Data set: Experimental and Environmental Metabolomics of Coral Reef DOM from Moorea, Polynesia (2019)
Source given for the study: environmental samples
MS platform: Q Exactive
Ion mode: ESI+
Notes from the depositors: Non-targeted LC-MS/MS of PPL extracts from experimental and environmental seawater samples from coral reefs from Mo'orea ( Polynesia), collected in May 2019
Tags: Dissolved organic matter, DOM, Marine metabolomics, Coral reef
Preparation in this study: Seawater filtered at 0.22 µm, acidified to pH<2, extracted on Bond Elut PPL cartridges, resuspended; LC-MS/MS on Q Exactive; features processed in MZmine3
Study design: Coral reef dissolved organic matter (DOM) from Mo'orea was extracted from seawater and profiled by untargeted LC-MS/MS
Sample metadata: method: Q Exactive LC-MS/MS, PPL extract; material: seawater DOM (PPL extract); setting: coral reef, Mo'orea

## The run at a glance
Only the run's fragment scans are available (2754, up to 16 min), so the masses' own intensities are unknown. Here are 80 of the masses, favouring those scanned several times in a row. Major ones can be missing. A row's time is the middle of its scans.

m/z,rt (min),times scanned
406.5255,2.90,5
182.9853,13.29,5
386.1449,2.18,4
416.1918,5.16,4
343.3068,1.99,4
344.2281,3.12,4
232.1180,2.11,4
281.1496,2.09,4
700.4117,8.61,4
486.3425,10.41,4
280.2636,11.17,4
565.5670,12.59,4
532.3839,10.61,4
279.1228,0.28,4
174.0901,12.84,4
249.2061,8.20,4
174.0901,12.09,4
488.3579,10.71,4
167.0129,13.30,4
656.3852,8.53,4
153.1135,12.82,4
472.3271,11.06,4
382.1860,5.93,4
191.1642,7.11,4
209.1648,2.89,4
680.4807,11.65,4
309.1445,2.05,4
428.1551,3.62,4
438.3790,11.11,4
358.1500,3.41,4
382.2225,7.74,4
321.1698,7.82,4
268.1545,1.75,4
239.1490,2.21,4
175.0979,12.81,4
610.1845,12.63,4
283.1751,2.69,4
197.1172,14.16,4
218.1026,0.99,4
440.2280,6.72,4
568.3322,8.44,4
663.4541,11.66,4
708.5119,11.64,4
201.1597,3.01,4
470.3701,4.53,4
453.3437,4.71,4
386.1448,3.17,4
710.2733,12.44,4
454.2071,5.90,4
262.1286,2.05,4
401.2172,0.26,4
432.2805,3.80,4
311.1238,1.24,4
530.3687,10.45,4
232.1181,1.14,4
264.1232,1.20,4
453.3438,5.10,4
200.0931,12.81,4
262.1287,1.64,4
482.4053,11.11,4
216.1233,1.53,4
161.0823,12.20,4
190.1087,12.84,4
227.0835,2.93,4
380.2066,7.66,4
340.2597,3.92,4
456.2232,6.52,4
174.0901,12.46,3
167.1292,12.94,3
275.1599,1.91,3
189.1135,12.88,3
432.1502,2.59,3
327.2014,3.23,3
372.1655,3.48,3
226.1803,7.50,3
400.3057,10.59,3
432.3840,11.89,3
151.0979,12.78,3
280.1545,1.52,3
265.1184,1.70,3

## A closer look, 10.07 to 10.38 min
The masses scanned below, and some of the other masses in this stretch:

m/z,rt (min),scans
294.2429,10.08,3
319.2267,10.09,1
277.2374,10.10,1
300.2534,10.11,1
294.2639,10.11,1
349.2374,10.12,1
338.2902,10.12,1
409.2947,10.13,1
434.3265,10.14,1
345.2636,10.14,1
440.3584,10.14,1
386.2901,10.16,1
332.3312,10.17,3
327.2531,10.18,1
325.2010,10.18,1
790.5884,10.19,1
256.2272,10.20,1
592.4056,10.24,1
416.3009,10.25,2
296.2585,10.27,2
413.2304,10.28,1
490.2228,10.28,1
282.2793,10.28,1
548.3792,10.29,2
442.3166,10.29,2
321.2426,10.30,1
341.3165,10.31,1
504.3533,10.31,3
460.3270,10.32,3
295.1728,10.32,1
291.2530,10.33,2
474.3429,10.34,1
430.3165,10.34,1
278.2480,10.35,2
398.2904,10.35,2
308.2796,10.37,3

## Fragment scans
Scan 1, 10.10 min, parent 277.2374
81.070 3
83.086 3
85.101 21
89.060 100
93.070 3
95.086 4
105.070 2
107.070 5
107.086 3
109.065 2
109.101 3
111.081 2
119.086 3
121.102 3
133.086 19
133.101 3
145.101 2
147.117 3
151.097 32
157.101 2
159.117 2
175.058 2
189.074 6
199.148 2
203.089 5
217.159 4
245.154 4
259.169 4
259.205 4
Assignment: [M+H]+ of C15H32O4, probably 2-[2-(2-nonoxyethoxy)ethoxy]ethanol, CCCCCCCCCOCCOCCOCCO.
Peaks: 151.097 C6H15O4+; 107.070 C4H11O3+; 85.101 C6H13+
Structure candidates for C15H32O4 [M+H]+, most likely first: 0.71 2-[2-(2-nonoxyethoxy)ethoxy]ethanol, CCCCCCCCCOCCOCCOCCO; 0.03 2-[2-[2-(2-methyloctoxy)ethoxy]ethoxy]ethanol, CCCCCCC(C)COCCOCCOCCO; 0.26 none of these

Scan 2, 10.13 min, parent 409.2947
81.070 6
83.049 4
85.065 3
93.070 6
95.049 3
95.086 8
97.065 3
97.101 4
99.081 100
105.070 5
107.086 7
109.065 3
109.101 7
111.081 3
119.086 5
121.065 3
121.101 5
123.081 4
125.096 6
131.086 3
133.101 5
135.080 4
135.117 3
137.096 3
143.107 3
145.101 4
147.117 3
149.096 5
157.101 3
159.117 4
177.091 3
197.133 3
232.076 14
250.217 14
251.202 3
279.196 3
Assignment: Likely formula C24H40O5 ([M+H]+, ion C24H41O5+).
Peaks: 149.096 C10H13O+; 145.101 C11H13+; 133.101 C10H13+; 125.096 C8H13O+; 121.101 C9H13+; 119.086 C9H11+; 109.101 C8H13+; 107.086 C8H11+; 105.070 C8H9+; 99.081 C6H11O+; 95.086 C7H11+; 93.070 C7H9+; 83.049 C5H7O+; 81.070 C6H9+

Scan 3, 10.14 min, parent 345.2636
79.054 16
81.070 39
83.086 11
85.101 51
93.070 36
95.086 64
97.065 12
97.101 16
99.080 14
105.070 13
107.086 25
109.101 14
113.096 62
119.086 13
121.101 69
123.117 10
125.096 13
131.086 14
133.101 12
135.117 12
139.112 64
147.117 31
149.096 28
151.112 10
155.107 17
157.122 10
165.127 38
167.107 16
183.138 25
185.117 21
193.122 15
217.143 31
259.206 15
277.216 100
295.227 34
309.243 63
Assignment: Tentatively the lipid FA 18:1;O3 methyl ester (C19H36O5, [M+H]+).
Peaks: 309.243 C19H33O3+ loss of 2 H2O; 295.227 C18H31O3+; 277.216 C18H29O2+; 259.206 C18H27O+; 217.143 C11H21O4+; 185.117 C10H17O3+; 183.138 C11H19O2+; 167.107 C10H15O2+; 165.127 C11H17O+; 157.122 C9H17O2+; 155.107 C9H15O2+; 151.112 C10H15O+; 149.096 C10H13O+; 147.117 C11H15+; 139.112 C9H15O+; 135.117 C10H15+; 133.101 C10H13+; 131.086 C10H11+; 125.096 C8H13O+; 123.117 C9H15+; 121.101 C9H13+; 119.086 C9H11+; 113.096 C7H13O+; 109.101 C8H13+; 107.086 C8H11+; 105.070 C8H9+; 99.080 C6H11O+; 97.101 C7H13+; 97.065 C6H9O+; 95.086 C7H11+; 93.070 C7H9+; 85.101 C6H13+; 83.086 C6H11+; 81.070 C6H9+; 79.054 C6H7+

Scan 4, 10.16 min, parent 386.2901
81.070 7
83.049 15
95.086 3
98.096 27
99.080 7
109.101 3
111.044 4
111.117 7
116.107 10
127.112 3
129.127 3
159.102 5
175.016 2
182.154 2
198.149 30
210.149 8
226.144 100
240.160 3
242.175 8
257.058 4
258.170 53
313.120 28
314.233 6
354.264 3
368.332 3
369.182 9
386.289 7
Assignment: Likely formula C21H39NO5 ([M+H]+, ion C21H40NO5+).
Peaks: 386.289 C21H40NO5+ (precursor); 314.233 C17H32NO4+ loss of C4H8O; 258.170 C13H24NO4+; 242.175 C13H24NO3+; 226.144 C12H20NO3+; 210.149 C12H20NO2+; 198.149 C11H20NO2+; 159.102 C8H15O3+; 116.107 C6H14NO+; 111.117 C8H15+; 111.044 C6H7O2+; 99.080 C6H11O+; 98.096 C6H12N+; 83.049 C5H7O+; 81.070 C6H9+

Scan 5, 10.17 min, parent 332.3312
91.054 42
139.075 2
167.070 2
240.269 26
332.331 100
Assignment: [M]+ of C23H42N; a weak lead is Benzyl-dimethyl-tetradecylammonium, CCCCCCCCCCCCCC[N+](C)(C)Cc1ccccc1 or something close to it. Class: Benzene and substituted derivatives.
Peaks: 332.331 C23H42N+ (precursor); 240.269 C16H34N+ loss of C7H8; 91.054 C7H7+
Structure candidates for C23H42N [M]+, most likely first: 0.32 Benzyl-dimethyl-tetradecylammonium, CCCCCCCCCCCCCC[N+](C)(C)Cc1ccccc1; 0.68 none of these

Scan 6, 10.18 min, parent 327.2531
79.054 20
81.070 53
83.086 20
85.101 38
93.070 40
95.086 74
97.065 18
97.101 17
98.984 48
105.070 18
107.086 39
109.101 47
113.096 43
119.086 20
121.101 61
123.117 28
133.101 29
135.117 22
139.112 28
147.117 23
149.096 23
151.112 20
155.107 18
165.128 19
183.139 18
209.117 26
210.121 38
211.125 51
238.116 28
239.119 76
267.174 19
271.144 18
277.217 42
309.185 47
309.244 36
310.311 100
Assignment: Likely formula C19H34O4 ([M+H]+, ion C19H35O4+).
Peaks: 277.217 C18H29O2+; 183.139 C11H19O2+; 165.128 C11H17O+; 155.107 C9H15O2+; 151.112 C10H15O+; 149.096 C10H13O+; 147.117 C11H15+; 139.112 C9H15O+; 135.117 C10H15+; 133.101 C10H13+; 123.117 C9H15+; 121.101 C9H13+; 119.086 C9H11+; 113.096 C7H13O+; 109.101 C8H13+; 107.086 C8H11+; 105.070 C8H9+; 97.101 C7H13+; 97.065 C6H9O+; 95.086 C7H11+; 93.070 C7H9+; 85.101 C6H13+; 83.086 C6H11+; 81.070 C6H9+; 79.054 C6H7+

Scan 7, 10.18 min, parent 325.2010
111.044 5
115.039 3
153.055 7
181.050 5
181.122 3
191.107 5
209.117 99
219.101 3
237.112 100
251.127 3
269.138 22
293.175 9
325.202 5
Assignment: Likely formula C18H28O5 ([M+H]+, ion C18H29O5+).
Peaks: 325.202 C18H29O5+ (precursor); 293.175 C17H25O4+ loss of CH4O; 269.138 C14H21O5+ loss of C4H8; 237.112 C13H17O4+ loss of C5H12O; 209.117 C12H17O3+; 191.107 C12H15O2+; 181.050 C9H9O4+; 153.055 C8H9O3+; 111.044 C6H7O2+

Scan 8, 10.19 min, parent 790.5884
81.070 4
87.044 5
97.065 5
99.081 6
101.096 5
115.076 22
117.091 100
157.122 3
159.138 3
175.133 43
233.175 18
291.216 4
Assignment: [M+NH4]+ of C39H80O14, probably CC(O)COC(C)COC(C)COC(C)COC(C)COC(C)COC(C)COC(C)COC(C)COC(C)COC(C)COC(C)COC(C)CO. Class: Organooxygen compounds.
Peaks: 233.175 C12H25O4+; 175.133 C9H19O3+; 117.091 C6H13O2+; 115.076 C6H11O2+; 101.096 C6H13O+; 99.081 C6H11O+; 97.065 C6H9O+; 87.044 C4H7O2+
Structure candidates for C39H80O14 [M+NH4]+, most likely first: 0.76 CC(O)COC(C)COC(C)COC(C)COC(C)COC(C)COC(C)COC(C)COC(C)COC(C)COC(C)COC(C)COC(C)CO; 0.24 none of these

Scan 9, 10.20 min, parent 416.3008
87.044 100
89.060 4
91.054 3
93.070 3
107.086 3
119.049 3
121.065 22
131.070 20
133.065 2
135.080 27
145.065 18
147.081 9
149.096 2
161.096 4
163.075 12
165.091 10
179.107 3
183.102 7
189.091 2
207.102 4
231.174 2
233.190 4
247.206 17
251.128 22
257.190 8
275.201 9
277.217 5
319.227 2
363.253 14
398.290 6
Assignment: Ion formula probably C22H42NO6+.
Peaks: 398.290 C22H40NO5+ loss of H2O; 363.253 C22H35O4+ loss of 2 H2O + NH3; 183.102 C10H15O3+; 165.091 C10H13O2+; 163.075 C10H11O2+; 161.096 C11H13O+; 147.081 C10H11O+; 145.065 C10H9O+; 135.080 C9H11O+; 131.070 C6H11O3+; 121.065 C8H9O+; 87.044 C4H7O2+

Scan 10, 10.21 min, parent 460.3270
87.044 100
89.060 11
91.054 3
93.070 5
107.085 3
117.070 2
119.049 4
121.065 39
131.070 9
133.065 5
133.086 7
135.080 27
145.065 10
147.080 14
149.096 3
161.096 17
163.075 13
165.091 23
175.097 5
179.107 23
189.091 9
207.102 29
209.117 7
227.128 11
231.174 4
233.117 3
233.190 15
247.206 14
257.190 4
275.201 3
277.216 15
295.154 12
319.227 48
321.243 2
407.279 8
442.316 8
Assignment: Likely formula C24H42O7 ([M+NH4]+, ion C24H46NO7+).
Peaks: 442.316 C24H44NO6+ loss of H2O; 407.279 C24H39O5+ loss of 2 H2O + NH3; 247.206 C17H27O+; 233.190 C16H25O+; 227.128 C12H19O4+; 209.117 C12H17O3+; 207.102 C12H15O3+; 189.091 C12H13O2+; 179.107 C11H15O2+; 175.097 C8H15O4+; 165.091 C10H13O2+; 163.075 C10H11O2+; 161.096 C11H13O+; 147.080 C10H11O+; 145.065 C10H9O+; 135.080 C9H11O+; 133.065 C9H9O+; 131.070 C6H11O3+; 121.065 C8H9O+; 93.070 C7H9+; 87.044 C4H7O2+

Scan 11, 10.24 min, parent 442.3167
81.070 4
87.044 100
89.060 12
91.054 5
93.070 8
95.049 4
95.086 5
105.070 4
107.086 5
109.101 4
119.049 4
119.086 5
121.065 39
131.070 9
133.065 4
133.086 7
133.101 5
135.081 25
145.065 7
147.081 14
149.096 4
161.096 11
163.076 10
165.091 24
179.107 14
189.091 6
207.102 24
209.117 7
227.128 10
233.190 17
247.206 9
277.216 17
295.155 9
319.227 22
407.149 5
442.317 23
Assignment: Likely formula C24H40O6 ([M+NH4]+, ion C24H44NO6+). A better scan would help confirm this.
Peaks: 442.317 C24H44NO6+ (precursor); 277.216 C18H29O2+; 247.206 C17H27O+; 233.190 C16H25O+; 227.128 C12H19O4+; 209.117 C12H17O3+; 207.102 C12H15O3+; 189.091 C12H13O2+; 179.107 C11H15O2+; 165.091 C10H13O2+; 163.076 C10H11O2+; 161.096 C11H13O+; 147.081 C10H11O+; 145.065 C10H9O+; 135.081 C9H11O+; 133.101 C10H13+; 133.065 C9H9O+; 131.070 C6H11O3+; 121.065 C8H9O+; 119.086 C9H11+; 119.049 C8H7O+; 107.086 C8H11+; 105.070 C8H9+; 95.086 C7H11+; 93.070 C7H9+; 91.054 C7H7+; 87.044 C4H7O2+; 81.070 C6H9+

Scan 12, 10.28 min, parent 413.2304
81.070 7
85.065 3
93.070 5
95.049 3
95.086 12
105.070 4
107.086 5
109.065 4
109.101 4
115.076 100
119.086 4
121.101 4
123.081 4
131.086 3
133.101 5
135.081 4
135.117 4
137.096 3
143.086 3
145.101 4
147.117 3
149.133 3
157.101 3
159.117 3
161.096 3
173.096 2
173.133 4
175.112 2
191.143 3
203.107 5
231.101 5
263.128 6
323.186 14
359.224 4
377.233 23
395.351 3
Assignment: Ion formula probably C23H34NaO5+. Another ion of the same compound would help confirm this.
Peaks: 377.233 C22H33O5+ loss of CHNa; 323.186 C18H27O5+ loss of C5H7Na; 263.128 C15H19O4+; 231.101 C14H15O3+; 203.107 C13H15O2+; 145.101 C11H13+; 133.101 C10H13+; 123.081 C8H11O+; 119.086 C9H11+; 115.076 C6H11O2+; 109.101 C8H13+; 107.086 C8H11+; 95.086 C7H11+; 93.070 C7H9+; 81.070 C6H9+

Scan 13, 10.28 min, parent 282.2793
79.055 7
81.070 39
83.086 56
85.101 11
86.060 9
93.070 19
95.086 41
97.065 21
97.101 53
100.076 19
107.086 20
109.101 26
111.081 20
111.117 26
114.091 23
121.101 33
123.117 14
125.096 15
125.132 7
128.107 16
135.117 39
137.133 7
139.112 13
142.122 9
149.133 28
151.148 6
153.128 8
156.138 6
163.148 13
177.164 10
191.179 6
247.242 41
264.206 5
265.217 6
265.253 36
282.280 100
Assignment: Tentatively the lipid FA 18:1 amide (C18H35NO, [M+H]+).
Peaks: 282.280 C18H36NO+ (precursor); 265.253 C18H33O+ loss of NH3; 247.242 C18H31+ loss of H2O + NH3; 156.138 C9H18NO+; 153.128 C10H17O+; 151.148 C11H19+; 149.133 C11H17+; 142.122 C8H16NO+; 139.112 C9H15O+; 137.133 C10H17+; 135.117 C10H15+; 128.107 C7H14NO+; 125.132 C9H17+; 125.096 C8H13O+; 123.117 C9H15+; 121.101 C9H13+; 114.091 C6H12NO+; 111.117 C8H15+; 111.081 C7H11O+; 109.101 C8H13+; 107.086 C8H11+; 100.076 C5H10NO+; 97.101 C7H13+; 97.065 C6H9O+; 95.086 C7H11+; 93.070 C7H9+; 86.060 C4H8NO+; 85.101 C6H13+; 83.086 C6H11+; 81.070 C6H9+; 79.055 C6H7+

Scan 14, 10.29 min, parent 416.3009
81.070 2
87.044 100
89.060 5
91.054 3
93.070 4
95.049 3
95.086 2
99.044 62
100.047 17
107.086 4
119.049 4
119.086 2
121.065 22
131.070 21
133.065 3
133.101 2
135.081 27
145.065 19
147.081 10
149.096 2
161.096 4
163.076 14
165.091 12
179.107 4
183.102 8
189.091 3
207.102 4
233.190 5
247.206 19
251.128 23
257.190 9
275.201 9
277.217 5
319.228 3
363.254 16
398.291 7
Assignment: Ion formula probably C22H42NO6+.
Peaks: 398.291 C22H40NO5+ loss of H2O; 363.254 C22H35O4+ loss of 2 H2O + NH3; 183.102 C10H15O3+; 165.091 C10H13O2+; 163.076 C10H11O2+; 161.096 C11H13O+; 147.081 C10H11O+; 145.065 C10H9O+; 135.081 C9H11O+; 131.070 C6H11O3+; 121.065 C8H9O+; 99.044 C5H7O2+; 93.070 C7H9+; 87.044 C4H7O2+

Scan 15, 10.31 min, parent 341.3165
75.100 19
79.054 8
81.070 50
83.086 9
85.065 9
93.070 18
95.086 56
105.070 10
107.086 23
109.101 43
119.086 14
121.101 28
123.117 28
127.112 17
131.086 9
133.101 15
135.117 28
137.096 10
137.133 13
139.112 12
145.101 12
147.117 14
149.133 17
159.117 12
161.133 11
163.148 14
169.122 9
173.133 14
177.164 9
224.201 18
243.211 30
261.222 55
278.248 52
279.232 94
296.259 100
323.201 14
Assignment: Ion formula probably C20H41N2O2+. Another ion of the same compound would help confirm this.
Peaks: 296.259 C18H34NO2+ loss of C2H7N; 278.248 C18H32NO+; 224.201 C14H26NO+; 177.164 C13H21+; 173.133 C13H17+; 169.122 C10H17O2+; 163.148 C12H19+; 161.133 C12H17+; 159.117 C12H15+; 149.133 C11H17+; 147.117 C11H15+; 145.101 C11H13+; 139.112 C9H15O+; 137.133 C10H17+; 137.096 C9H13O+; 135.117 C10H15+; 133.101 C10H13+; 131.086 C10H11+; 127.112 C8H15O+; 123.117 C9H15+; 121.101 C9H13+; 119.086 C9H11+; 109.101 C8H13+; 107.086 C8H11+; 105.070 C8H9+; 95.086 C7H11+; 93.070 C7H9+; 85.065 C5H9O+; 83.086 C6H11+; 81.070 C6H9+; 79.054 C6H7+

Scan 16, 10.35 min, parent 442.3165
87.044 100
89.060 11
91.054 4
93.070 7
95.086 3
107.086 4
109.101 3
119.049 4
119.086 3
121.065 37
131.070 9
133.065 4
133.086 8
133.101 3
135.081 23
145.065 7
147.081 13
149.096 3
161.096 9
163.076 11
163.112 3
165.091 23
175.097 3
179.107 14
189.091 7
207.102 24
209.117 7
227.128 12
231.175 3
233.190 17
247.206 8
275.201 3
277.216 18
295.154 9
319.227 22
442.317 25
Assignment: Likely formula C24H40O6 ([M+NH4]+, ion C24H44NO6+).
Peaks: 442.317 C24H44NO6+ (precursor); 277.216 C18H29O2+; 247.206 C17H27O+; 233.190 C16H25O+; 227.128 C12H19O4+; 209.117 C12H17O3+; 207.102 C12H15O3+; 189.091 C12H13O2+; 179.107 C11H15O2+; 165.091 C10H13O2+; 163.076 C10H11O2+; 161.096 C11H13O+; 147.081 C10H11O+; 145.065 C10H9O+; 135.081 C9H11O+; 131.070 C6H11O3+; 121.065 C8H9O+; 119.049 C8H7O+; 107.086 C8H11+; 93.070 C7H9+; 87.044 C4H7O2+

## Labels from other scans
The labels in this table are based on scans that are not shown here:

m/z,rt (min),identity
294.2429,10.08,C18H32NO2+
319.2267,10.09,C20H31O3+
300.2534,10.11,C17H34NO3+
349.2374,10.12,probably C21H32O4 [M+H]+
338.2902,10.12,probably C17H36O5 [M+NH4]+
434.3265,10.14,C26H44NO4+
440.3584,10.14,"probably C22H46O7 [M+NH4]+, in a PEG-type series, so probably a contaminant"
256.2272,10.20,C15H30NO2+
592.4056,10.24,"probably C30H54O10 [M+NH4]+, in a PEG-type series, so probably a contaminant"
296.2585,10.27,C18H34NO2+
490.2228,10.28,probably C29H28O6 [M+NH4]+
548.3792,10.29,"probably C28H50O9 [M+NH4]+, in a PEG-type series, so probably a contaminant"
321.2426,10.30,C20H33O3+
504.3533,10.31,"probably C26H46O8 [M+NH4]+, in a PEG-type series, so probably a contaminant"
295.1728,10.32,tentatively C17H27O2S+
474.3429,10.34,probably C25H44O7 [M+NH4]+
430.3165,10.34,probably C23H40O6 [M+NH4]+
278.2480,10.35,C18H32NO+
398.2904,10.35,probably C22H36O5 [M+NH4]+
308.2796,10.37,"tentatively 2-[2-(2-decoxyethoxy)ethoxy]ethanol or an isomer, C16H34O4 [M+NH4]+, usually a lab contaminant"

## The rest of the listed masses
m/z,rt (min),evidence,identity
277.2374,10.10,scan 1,"likely 2-[2-(2-nonoxyethoxy)ethoxy]ethanol, C15H32O4 [M+H]+, usually a lab contaminant"
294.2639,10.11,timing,"probably [M+NH4]+ of the molecule that gives 277.2374 (likely 2-[2-(2-nonoxyethoxy)ethoxy]ethanol), usually a lab contaminant"
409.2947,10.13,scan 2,probably C24H40O5 [M+H]+
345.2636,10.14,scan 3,"tentatively FA 18:1;O3 methyl ester, C19H36O5 [M+H]+"
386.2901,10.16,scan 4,probably C21H39NO5 [M+H]+
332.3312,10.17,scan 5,"tentatively Benzyl-dimethyl-tetradecylammonium or an isomer, C23H42N [M]+, usually a lab contaminant"
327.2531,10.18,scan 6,probably C19H34O4 [M+H]+
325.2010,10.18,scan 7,probably C18H28O5 [M+H]+
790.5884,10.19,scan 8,"likely CC(O)COC(C)COC(C)COC(C)COC(C)COC(C)COC(C)COC(C)COC(C)COC(C)COC(C)COC(C)COC(C)CO, C39H80O14 [M+NH4]+, usually a lab contaminant"
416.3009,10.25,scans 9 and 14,"tentatively C22H42NO6+, in a PEG-type series, so probably a contaminant"
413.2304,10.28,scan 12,tentatively C23H34NaO5+
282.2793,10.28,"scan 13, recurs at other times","tentatively FA 18:1 amide, C18H35NO [M+H]+, usually a lab contaminant (perhaps background, or a peak's tail)"
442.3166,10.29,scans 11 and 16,probably C24H40O6 [M+NH4]+
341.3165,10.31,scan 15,tentatively C20H41N2O2+
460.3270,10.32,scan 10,"probably C24H42O7 [M+NH4]+, in a PEG-type series, so probably a contaminant"
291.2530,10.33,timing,"probably [M+H]+ of the molecule that gives 308.2796 (tentatively 2-[2-(2-decoxyethoxy)ethoxy]ethanol or an isomer), usually a lab contaminant"

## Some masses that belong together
- At 10.10 min, 2 masses probably come from one molecule, likely 2-[2-(2-nonoxyethoxy)ethoxy]ethanol (C15H32O4), usually a lab contaminant: 277.2374 [M+H]+ and 294.2639 [M+NH4]+.
- At 10.37 min, 2 masses probably come from one molecule, tentatively 2-[2-(2-decoxyethoxy)ethoxy]ethanol or an isomer (C16H34O4), usually a lab contaminant: 308.2796 [M+NH4]+ and 291.2530 [M+H]+.